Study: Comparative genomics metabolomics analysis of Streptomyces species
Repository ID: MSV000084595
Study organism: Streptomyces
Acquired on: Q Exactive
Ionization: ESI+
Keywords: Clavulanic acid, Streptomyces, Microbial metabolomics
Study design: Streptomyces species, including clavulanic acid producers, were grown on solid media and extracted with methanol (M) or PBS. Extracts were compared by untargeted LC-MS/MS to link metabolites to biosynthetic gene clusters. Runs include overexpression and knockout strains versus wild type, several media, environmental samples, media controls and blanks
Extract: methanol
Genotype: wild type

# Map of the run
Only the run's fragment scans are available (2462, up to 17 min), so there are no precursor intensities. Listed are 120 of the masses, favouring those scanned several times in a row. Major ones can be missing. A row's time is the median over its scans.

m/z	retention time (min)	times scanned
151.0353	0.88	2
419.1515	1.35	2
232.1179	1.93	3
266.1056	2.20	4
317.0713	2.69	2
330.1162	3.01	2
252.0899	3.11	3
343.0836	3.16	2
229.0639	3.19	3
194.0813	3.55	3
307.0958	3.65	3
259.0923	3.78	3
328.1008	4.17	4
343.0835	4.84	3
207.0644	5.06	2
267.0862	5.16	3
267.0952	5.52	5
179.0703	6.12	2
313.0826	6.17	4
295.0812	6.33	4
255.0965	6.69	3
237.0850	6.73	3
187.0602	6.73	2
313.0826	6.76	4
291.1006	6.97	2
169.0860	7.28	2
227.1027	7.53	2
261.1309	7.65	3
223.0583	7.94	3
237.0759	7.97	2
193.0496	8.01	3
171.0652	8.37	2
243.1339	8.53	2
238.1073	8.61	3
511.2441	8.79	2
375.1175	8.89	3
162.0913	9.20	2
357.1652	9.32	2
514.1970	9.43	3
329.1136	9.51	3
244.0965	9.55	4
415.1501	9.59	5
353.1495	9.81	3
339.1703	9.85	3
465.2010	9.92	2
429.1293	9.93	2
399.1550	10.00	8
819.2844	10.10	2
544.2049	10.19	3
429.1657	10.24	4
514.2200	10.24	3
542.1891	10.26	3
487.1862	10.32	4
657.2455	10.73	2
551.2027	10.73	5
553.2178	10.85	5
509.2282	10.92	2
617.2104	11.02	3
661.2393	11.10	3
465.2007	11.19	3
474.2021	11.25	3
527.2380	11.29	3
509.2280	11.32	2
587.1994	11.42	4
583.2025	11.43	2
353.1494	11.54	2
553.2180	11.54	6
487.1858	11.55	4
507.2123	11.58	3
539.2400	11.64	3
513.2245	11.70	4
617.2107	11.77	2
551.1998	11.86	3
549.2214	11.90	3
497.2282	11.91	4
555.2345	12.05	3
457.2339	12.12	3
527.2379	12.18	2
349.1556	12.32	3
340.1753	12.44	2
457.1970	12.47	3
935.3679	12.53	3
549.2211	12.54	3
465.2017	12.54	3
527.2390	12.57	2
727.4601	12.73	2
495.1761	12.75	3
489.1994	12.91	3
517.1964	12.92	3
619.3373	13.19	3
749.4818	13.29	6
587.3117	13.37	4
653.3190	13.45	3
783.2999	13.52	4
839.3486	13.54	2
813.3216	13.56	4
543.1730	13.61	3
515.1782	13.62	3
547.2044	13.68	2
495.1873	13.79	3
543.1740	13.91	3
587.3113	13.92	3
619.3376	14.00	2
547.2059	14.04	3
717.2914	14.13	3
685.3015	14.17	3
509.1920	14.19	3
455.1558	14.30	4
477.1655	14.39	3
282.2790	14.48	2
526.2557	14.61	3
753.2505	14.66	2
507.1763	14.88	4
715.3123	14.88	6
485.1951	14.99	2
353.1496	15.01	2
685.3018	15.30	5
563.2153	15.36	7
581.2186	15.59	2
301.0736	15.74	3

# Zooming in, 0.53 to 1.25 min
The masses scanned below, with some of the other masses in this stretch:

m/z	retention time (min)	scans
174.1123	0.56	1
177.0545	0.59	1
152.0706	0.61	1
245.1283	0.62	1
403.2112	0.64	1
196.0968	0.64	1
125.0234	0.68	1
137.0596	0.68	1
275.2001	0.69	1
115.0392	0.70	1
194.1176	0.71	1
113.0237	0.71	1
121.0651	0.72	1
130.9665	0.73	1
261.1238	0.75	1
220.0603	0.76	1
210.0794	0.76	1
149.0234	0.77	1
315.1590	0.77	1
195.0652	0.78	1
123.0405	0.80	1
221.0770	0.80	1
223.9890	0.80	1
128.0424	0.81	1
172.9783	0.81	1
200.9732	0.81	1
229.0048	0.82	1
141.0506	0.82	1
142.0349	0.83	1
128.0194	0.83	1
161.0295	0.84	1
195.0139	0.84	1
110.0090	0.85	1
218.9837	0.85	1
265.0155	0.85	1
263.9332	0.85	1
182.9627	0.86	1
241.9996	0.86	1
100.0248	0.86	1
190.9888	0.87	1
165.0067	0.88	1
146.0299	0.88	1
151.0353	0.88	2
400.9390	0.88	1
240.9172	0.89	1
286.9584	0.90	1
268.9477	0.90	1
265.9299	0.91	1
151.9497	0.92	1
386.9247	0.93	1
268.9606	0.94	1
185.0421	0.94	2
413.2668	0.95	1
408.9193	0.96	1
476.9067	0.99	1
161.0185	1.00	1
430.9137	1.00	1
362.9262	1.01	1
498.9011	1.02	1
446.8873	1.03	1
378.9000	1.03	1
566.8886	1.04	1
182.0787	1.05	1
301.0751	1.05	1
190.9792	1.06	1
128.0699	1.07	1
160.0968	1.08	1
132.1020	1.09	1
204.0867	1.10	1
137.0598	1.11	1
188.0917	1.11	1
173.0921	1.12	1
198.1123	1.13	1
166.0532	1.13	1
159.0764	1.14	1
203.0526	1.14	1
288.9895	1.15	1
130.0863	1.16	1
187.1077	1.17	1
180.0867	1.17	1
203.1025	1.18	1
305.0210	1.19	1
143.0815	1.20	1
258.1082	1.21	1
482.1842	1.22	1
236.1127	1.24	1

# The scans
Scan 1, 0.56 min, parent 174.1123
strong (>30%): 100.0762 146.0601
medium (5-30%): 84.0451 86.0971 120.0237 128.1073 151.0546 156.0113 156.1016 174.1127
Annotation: Likely formula C8H15NO3 ([M+H]+, ion C8H16NO3+). This scan alone may not settle the call. (p = 0.92).
Chance of each structure for C8H15NO3 [M+H]+:
- N-acetyl-l-leucine, CC(=O)NC(CC(C)C)C(=O)O (0.14)
- something else (0.86)
Peak assignments:
- 84.0451: C4H6NO+ loss of C4H10O2
- 86.0971: C5H12N+ loss of C3H4O3
- 100.0762: C5H10NO+ loss of C3H6O2
- 128.1073: C7H14NO+ loss of CH2O2
- 156.1016: C8H14NO2+ loss of H2O
- 174.1127: C8H16NO3+ precursor

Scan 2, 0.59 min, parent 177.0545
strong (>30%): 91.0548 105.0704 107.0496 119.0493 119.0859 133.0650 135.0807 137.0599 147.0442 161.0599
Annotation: The ion is C10H9O3+. (p = 1.00).
Peak assignments:
- 91.0548: C7H7+ loss of C3H2O3
- 105.0704: C8H9+ loss of C2O3
- 107.0496: C7H7O+ loss of C3H2O2
- 119.0493: C8H7O+ loss of C2H2O2
- 133.0650: C9H9O+ loss of CO2
- 147.0442: C9H7O2+ loss of CH2O

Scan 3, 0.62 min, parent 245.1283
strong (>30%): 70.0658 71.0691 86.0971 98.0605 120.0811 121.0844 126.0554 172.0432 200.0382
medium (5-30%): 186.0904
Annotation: The ion is C14H17N2O2+. (p = 0.98).
Chance of each structure:
- cyclo(L-Phe-D-Pro), O=C1NC(Cc2ccccc2)C(=O)N2CCCC12 as [M+H]+ (0.18)
- Prolylyphenylalanine, O=C(O)C(Cc1ccccc1)NC(=O)C1CCCN1 as [M+H-H2O]+ (0.04)
- something else (0.78)
Peak assignments:
- 70.0658: C4H8N+
- 86.0971: C5H12N+
- 98.0605: C5H8NO+
- 120.0811: C8H10N+
- 126.0554: C6H8NO2+

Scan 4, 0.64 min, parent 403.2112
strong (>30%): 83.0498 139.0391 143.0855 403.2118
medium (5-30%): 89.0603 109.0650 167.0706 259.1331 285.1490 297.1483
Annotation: [M+H]+, C23H30O6, COc1cc(=O)oc(C=CC=CC=CC(C)=CC2(C)OC(C)C(C)(O)C2O)c1C, Citreoviridin [level 2] Ambiguous: Citreoviridin 1b (COc1cc(C=CC=CC=CC(C)=CC2(C)OC(C)C(C)(O)C2O)oc(=O)c1C) fits too. Class: Organoheterocyclic compounds / Pyrans.
Peak assignments:
- 83.0498: C5H7O+
- 109.0650: C7H9O+
- 139.0391: C7H7O3+
- 143.0855: C11H11+
- 167.0706: C9H11O3+
- 259.1331: C16H19O3+
- 285.1490: C18H21O3+
- 297.1483: C19H21O3+
- 403.2118: C23H31O6+ precursor

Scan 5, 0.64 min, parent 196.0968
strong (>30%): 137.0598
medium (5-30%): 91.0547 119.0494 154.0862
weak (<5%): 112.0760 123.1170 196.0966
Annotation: N-Acetyldopamine, C10H13NO3, [M+H]+, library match (level 2). SMILES c1cc(O)c(O)cc1CCNC(C)=O.
Peak assignments:
- 91.0547: C7H7+ benzyl/tropylium
- 112.0760: C6H10NO+ loss of C4H4O2
- 119.0494: C8H7O+ loss of C2H7NO2
- 137.0598: C8H9O2+ from *CCc1ccc(O)c(O)c1
- 154.0862: C8H12NO2+ loss of C2H2O
- 196.0966: C10H14NO3+ precursor

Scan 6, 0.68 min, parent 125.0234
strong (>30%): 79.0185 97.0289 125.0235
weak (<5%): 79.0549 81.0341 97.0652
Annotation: Ion formula probably C6H5O3+. (p = 0.79).
Peak assignments:
- 79.0185: C5H3O+ loss of CH2O2
- 97.0289: C5H5O2+ loss of CO
- 125.0235: C6H5O3+ precursor

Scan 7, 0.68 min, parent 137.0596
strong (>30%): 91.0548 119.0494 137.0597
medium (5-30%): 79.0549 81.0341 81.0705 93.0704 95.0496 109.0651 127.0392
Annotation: The ion is C8H9O2+. May be an in-source fragment. (p = 1.00).
Peak assignments:
- 79.0549: C6H7+ loss of C2H2O2
- 81.0341: C5H5O+ loss of C3H4O
- 81.0705: C6H9+ loss of C2O2
- 91.0548: C7H7+ loss of CH2O2
- 93.0704: C7H9+ loss of CO2
- 95.0496: C6H7O+ loss of C2H2O
- 109.0651: C7H9O+ loss of CO
- 119.0494: C8H7O+ loss of H2O
- 137.0597: C8H9O2+ precursor

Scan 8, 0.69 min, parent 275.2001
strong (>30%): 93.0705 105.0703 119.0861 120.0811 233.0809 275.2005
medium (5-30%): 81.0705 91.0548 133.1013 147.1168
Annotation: Small ions: 147.1168 C11H15+, 133.1013 C10H13+, 119.0861 C9H11+, 105.0703 C8H9+, 93.0705 C7H9+, 91.0548 C7H7+, 81.0705 C6H9+.

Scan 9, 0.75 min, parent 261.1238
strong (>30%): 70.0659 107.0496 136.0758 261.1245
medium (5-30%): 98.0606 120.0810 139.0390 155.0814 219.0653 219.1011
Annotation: [M+H]+ of C14H16N2O3: cyclo(tyrosyl-prolyl), O=C1NC(Cc2ccc(O)cc2)C(=O)N2CCCC12, or an isomer much like it. (p = 0.96).
Chance of each structure for C14H16N2O3 [M+H]+:
- cyclo(tyrosyl-prolyl), O=C1NC(Cc2ccc(O)cc2)C(=O)N2CCCC12 (0.48)
- something else (0.52)
Peak assignments:
- 70.0659: C4H8N+
- 98.0606: C5H8NO+
- 107.0496: C7H7O+
- 120.0810: C8H10N+
- 136.0758: C8H10NO+
- 139.0390: C7H7O3+
- 155.0814: C7H11N2O2+
- 219.1011: C13H15O3+ loss of CH2N2
- 261.1245: C14H17N2O3+ precursor

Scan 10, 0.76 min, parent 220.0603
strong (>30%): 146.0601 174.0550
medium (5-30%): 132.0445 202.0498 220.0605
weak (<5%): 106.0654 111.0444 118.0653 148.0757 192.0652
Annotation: The ion is C11H10NO4+. (p = 1.00).
Chance of each structure for C11H11NO5 [M+H-H2O]+:
- O=C(O)CCC(=O)Nc1ccccc1C(=O)O (0.41)
- something else (0.59)
Peak assignments:
- 132.0445: C8H6NO+ loss of C3H4O3
- 146.0601: C9H8NO+ loss of C2H2O3
- 174.0550: C10H8NO2+ loss of CH2O2
- 192.0652: C10H10NO3+ loss of CO
- 202.0498: C11H8NO3+ loss of H2O
- 220.0605: C11H10NO4+ precursor

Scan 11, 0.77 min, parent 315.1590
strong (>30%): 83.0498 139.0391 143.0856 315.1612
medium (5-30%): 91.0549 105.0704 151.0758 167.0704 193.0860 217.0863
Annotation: The ion is C19H23O4+. (p = 0.99).
Peak assignments:
- 83.0498: C5H7O+
- 91.0549: C7H7+
- 105.0704: C8H9+
- 139.0391: C7H7O3+
- 143.0856: C11H11+
- 151.0758: C9H11O2+
- 167.0704: C9H11O3+
- 193.0860: C11H13O3+
- 217.0863: C13H13O3+ loss of C6H10O
- 315.1612: C19H23O4+ precursor

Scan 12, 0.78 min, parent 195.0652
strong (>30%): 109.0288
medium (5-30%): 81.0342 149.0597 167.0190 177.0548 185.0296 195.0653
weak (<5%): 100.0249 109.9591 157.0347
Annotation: The ion is C10H11O4+. (p = 0.99).
Peak assignments:
- 81.0342: C5H5O+
- 109.0288: C6H5O2+ loss of C4H6O2
- 149.0597: C9H9O2+ loss of CH2O2
- 177.0548: C10H9O3+ loss of H2O
- 195.0653: C10H11O4+ precursor

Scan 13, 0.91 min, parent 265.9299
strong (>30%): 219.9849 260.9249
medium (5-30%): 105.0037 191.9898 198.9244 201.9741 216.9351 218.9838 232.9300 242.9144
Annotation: Reads as inorganic or metal-containing ion. (p = 0.80)

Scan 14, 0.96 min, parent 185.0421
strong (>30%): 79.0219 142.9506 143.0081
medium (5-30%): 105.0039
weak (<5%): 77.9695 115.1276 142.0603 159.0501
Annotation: Ion formula probably C6H10NaO5+. This scan alone may not settle the call. Much of the strong signal is not assigned to this ion.

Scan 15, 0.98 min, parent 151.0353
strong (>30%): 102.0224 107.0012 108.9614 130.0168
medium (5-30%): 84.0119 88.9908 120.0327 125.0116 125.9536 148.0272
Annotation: Reads as magnesium adduct ion (MgC5H7N2O2+). This scan alone may not settle the call. (p = 0.77)

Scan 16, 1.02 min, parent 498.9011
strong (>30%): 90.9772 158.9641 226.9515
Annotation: Reads as salt cluster ion. (p = 0.96)

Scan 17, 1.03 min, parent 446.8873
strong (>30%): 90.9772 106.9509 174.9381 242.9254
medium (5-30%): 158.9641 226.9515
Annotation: Reads as inorganic or metal-containing ion. (p = 0.80)

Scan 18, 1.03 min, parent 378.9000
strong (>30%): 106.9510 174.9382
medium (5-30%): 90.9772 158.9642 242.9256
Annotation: Reads as inorganic or metal-containing ion. (p = 0.80)

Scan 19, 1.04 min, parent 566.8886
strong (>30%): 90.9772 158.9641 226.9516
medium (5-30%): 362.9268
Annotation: Reads as salt cluster ion. (p = 0.80)

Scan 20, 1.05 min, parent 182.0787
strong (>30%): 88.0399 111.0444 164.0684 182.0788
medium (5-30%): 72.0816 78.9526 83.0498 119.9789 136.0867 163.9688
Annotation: Likely formula C7H13NO3 ([M+Na]+, ion C7H13NNaO3+). Another ion of the same compound would help confirm this. (p = 0.90).
Peak assignments:
- 72.0816: C4H10N+
- 83.0498: C5H7O+ loss of C2H6NNaO2
- 88.0399: C3H6NO2+ loss of C4H7NaO
- 111.0444: C6H7O2+
- 164.0684: C7H11NNaO2+ loss of H2O
- 182.0788: C7H13NNaO3+ precursor

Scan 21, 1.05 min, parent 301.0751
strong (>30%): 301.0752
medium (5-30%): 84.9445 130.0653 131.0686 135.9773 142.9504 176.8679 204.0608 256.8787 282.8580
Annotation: Small ions: 130.0653 C9H8N+.

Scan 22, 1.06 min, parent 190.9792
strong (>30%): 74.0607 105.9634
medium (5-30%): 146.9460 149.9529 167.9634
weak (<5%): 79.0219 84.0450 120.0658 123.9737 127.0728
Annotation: Reads as inorganic or metal-containing ion. (p = 0.80)

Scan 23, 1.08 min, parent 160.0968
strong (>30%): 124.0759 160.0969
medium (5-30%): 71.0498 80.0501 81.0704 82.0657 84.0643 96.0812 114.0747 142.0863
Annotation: Likely formula C7H13NO3 ([M+H]+, ion C7H14NO3+). (p = 0.94).
Peak assignments:
- 71.0498: C4H7O+ loss of C3H7NO2
- 80.0501: C5H6N+
- 81.0704: C6H9+ loss of CH5NO3
- 82.0657: C5H8N+ loss of C2H6O3
- 96.0812: C6H10N+ loss of CH2O2 + H2O
- 124.0759: C7H10NO+ loss of 2 H2O
- 142.0863: C7H12NO2+ loss of H2O
- 160.0969: C7H14NO3+ precursor

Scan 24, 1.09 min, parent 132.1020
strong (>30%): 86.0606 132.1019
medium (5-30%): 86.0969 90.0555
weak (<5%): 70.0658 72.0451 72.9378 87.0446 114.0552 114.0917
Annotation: Likely formula C6H13NO2 ([M+H]+, ion C6H14NO2+). (p = 0.96). Class: Carboxylic acids and derivatives.
Chance of each structure for C6H13NO2 [M+H]+:
- 2-(propan-2-ylamino)propanoic acid, CC(C)NC(C)C(=O)O (0.06)
- Leucine, CC(C)CC(N)C(=O)O (0.05)
- Isoleucine, CCC(C)C(N)C(=O)O (0.04)
- something else (0.85)
Peak assignments:
- 70.0658: C4H8N+ loss of C2H6O2
- 86.0606: C4H8NO+ loss of C2H6O
- 86.0969: C5H12N+ loss of CH2O2
- 87.0446: C4H7O2+ loss of C2H7N
- 90.0555: C3H8NO2+ loss of C3H6
- 132.1019: C6H14NO2+ precursor

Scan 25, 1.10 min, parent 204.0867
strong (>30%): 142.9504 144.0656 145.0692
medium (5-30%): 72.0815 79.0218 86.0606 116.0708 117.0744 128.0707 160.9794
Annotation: Likely formula C8H13NO5 ([M+H]+, ion C8H14NO5+). Much of the strong signal is not assigned to this ion.

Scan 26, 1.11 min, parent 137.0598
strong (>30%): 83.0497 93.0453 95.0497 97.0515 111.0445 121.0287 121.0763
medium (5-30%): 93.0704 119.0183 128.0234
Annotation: Losses from the precursor: C2H2O to 95.0497, CO2 to 93.0704. Small ions: 111.0445 C6H7O2+, 95.0497 C6H7O+, 93.0704 C7H9+, 93.0453 C5H5N2+, 83.0497 C5H7O+.

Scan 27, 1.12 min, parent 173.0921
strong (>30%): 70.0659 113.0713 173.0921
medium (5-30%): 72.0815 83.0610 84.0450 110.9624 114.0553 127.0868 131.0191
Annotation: Likely formula C7H12N2O3 ([M+H]+, ion C7H13N2O3+). (p = 0.70).
Peak assignments:
- 70.0659: C4H8N+
- 72.0815: C4H10N+
- 83.0610: C4H7N2+ loss of C3H6O3
- 84.0450: C4H6NO+ loss of C3H7NO2
- 113.0713: C5H9N2O+ loss of C2H4O2
- 114.0553: C5H8NO2+ loss of C2H5NO
- 127.0868: C6H11N2O+ loss of CH2O2
- 173.0921: C7H13N2O3+ precursor

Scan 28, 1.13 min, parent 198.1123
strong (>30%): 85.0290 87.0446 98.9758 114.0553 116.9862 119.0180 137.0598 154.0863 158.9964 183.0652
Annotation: Ion formula probably C10H16NO3+. Much of the strong signal is not assigned to this ion.

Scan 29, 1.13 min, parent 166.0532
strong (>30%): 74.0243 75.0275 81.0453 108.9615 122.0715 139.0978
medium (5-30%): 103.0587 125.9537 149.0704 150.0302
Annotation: Ion formula probably C5H12NO3S+. Much of the strong signal is not assigned to this ion.

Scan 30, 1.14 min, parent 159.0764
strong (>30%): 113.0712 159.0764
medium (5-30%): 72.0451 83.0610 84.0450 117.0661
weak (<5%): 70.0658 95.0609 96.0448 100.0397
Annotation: Level 2: 5-hydroxyectoine | C6H10N2O3 | [M+H]+ | CC1=NC(C(=O)O)C(O)CN1. Class: Carboxylic acids and derivatives.
Peak assignments:
- 72.0451: C3H6NO+ loss of C3H5NO2
- 83.0610: C4H7N2+ loss of C2H4O3
- 84.0450: C4H6NO+ loss of C2H5NO2
- 95.0609: C5H7N2+ loss of CH2O2 + H2O
- 96.0448: C5H6NO+ loss of CH5NO2
- 100.0397: C4H6NO2+ loss of C2H5NO
- 113.0712: C5H9N2O+ loss of CH2O2
- 117.0661: C4H9N2O2+ loss of C2H2O
- 159.0764: C6H11N2O3+ precursor

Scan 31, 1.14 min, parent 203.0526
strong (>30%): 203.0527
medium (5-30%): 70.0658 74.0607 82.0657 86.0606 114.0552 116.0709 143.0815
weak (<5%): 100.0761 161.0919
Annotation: Small ions: 82.0657 C5H8N+.

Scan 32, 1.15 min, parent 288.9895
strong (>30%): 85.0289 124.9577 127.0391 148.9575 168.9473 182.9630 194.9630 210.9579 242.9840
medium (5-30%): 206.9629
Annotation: Reads as inorganic or metal-containing ion. (p = 0.80)

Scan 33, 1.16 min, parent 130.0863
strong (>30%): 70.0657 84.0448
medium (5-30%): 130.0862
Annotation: Likely formula C6H11NO2 ([M+H]+, ion C6H12NO2+). (p = 0.85).
Peak assignments:
- 70.0657: C4H8N+ loss of C2H4O2
- 84.0448: C4H6NO+ loss of C2H6O
- 130.0862: C6H12NO2+ precursor

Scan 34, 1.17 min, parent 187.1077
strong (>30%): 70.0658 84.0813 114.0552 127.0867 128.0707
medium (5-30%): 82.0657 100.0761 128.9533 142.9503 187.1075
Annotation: The ion is C8H15N2O3+. (p = 0.99).
Peak assignments:
- 70.0658: C4H8N+
- 82.0657: C5H8N+
- 84.0813: C5H10N+
- 100.0761: C5H10NO+ loss of C3H5NO2
- 114.0552: C5H8NO2+ loss of C3H7NO
- 127.0867: C6H11N2O+ loss of C2H4O2
- 128.0707: C6H10NO2+ loss of C2H5NO
- 187.1075: C8H15N2O3+ precursor

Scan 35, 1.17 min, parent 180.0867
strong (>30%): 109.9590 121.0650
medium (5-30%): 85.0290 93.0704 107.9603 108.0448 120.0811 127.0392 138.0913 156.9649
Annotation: Ion formula probably C6H14NO5+. This scan alone may not settle the call. Much of the strong signal is not assigned to this ion.

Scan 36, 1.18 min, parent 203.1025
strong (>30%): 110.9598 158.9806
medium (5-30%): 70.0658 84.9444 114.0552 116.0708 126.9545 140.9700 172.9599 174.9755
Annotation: The ion is C8H15N2O4+. This scan alone may not settle the call. Much of the strong signal is not assigned to this ion.

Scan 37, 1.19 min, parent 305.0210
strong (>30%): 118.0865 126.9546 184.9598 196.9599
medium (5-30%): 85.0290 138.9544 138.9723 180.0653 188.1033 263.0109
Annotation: Losses from the precursor: C2H2O to 263.0109. Small ions: 85.0290 C4H5O2+.

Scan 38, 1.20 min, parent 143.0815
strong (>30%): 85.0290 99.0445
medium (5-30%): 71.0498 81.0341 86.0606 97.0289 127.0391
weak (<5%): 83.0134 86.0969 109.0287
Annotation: The ion is C6H11N2O2+. (p = 0.97).
Peak assignments:
- 71.0498: C4H7O+ loss of C2H4N2O
- 81.0341: C5H5O+ loss of CH6N2O
- 83.0134: C4H3O2+ loss of C2H8N2
- 85.0290: C4H5O2+ loss of C2H6N2
- 86.0606: C4H8NO+ loss of C2H3NO
- 97.0289: C5H5O2+ loss of CH6N2
- 99.0445: C5H7O2+ loss of CH4N2

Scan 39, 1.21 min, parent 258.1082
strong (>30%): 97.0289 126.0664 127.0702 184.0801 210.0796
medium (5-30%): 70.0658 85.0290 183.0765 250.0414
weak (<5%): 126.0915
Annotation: Losses from the precursor: C2H5NO2 to 183.0765, C5H8O4 to 126.0664. Small ions: 126.0664 C5H8N3O+, 97.0289 C5H5O2+, 85.0290 C4H5O2+.

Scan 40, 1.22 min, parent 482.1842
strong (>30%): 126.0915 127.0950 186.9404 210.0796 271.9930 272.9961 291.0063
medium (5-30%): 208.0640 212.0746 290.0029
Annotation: Small ions: 126.0915 C7H12NO+.

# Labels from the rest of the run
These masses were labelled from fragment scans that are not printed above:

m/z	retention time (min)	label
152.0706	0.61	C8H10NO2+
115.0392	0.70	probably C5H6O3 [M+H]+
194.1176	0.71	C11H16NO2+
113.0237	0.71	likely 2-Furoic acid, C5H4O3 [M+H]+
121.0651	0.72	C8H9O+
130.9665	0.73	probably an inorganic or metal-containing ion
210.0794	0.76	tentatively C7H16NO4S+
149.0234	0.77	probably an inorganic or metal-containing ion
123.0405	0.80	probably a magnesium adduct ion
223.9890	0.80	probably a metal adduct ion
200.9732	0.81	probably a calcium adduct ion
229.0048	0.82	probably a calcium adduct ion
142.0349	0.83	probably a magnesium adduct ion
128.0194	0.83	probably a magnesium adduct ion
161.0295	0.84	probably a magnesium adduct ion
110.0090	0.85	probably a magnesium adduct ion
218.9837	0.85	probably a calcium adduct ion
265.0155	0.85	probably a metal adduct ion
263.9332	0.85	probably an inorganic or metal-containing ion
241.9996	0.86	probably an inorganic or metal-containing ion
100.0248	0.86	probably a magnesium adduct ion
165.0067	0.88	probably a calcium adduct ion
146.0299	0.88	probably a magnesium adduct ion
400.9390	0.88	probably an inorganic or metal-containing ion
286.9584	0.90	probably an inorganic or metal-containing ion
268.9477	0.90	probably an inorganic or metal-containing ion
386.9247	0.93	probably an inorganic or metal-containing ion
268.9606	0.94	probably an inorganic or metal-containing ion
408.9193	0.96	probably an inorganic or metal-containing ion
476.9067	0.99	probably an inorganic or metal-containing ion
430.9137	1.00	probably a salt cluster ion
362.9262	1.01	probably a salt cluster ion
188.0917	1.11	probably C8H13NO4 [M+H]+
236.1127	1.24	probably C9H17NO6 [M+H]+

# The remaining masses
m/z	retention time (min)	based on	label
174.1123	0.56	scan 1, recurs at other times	probably C8H15NO3 [M+H]+ (perhaps background, or a peak's tail)
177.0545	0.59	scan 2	C10H9O3+
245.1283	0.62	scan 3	C14H17N2O2+
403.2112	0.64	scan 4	putatively Citreoviridin or an isomer, C23H30O6 [M+H]+
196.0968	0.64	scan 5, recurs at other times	putatively N-Acetyldopamine, C10H13NO3 [M+H]+ (perhaps background, or a peak's tail)
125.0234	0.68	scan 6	tentatively C6H5O3+
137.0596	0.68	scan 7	C8H9O2+
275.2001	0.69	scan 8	not assigned
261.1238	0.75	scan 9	cyclo(tyrosyl-prolyl) or an isomer, C14H16N2O3 [M+H]+
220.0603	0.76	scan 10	C11H10NO4+
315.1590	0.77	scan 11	C19H23O4+
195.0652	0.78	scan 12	C10H11O4+
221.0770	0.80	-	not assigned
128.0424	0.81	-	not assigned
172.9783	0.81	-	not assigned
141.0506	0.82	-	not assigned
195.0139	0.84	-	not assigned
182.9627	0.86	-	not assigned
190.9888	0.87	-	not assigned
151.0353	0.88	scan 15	probably a magnesium adduct ion
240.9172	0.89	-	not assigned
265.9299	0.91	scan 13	probably an inorganic or metal-containing ion
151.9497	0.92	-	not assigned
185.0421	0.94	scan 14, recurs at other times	tentatively C6H10NaO5+ (the spectrum may be mixed) (perhaps background, or a peak's tail)
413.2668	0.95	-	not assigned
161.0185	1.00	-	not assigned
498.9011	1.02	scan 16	probably a salt cluster ion
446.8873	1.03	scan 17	probably an inorganic or metal-containing ion
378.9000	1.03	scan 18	probably an inorganic or metal-containing ion
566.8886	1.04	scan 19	probably a salt cluster ion
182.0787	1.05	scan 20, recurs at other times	probably C7H13NO3 [M+Na]+ (perhaps background, or a peak's tail)
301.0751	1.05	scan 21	not assigned
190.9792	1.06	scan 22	probably an inorganic or metal-containing ion
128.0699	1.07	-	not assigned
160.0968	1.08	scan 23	probably C7H13NO3 [M+H]+
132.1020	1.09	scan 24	probably C6H13NO2 [M+H]+
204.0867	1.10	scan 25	probably C8H13NO5 [M+H]+ (the spectrum may be mixed)
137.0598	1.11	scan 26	not assigned
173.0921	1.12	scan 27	probably C7H12N2O3 [M+H]+
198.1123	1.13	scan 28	tentatively C10H16NO3+ (the spectrum may be mixed)
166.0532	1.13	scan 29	tentatively C5H12NO3S+ (the spectrum may be mixed)
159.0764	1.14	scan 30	putatively 5-hydroxyectoine, C6H10N2O3 [M+H]+
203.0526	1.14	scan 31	not assigned
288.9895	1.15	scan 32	probably an inorganic or metal-containing ion
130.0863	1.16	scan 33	probably C6H11NO2 [M+H]+
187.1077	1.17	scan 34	C8H15N2O3+
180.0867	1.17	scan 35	tentatively C6H14NO5+ (the spectrum may be mixed)
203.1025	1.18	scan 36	probably C8H15N2O4+ (the spectrum may be mixed)
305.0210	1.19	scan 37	not assigned
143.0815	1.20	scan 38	C6H11N2O2+
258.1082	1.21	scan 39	not assigned
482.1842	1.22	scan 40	not assigned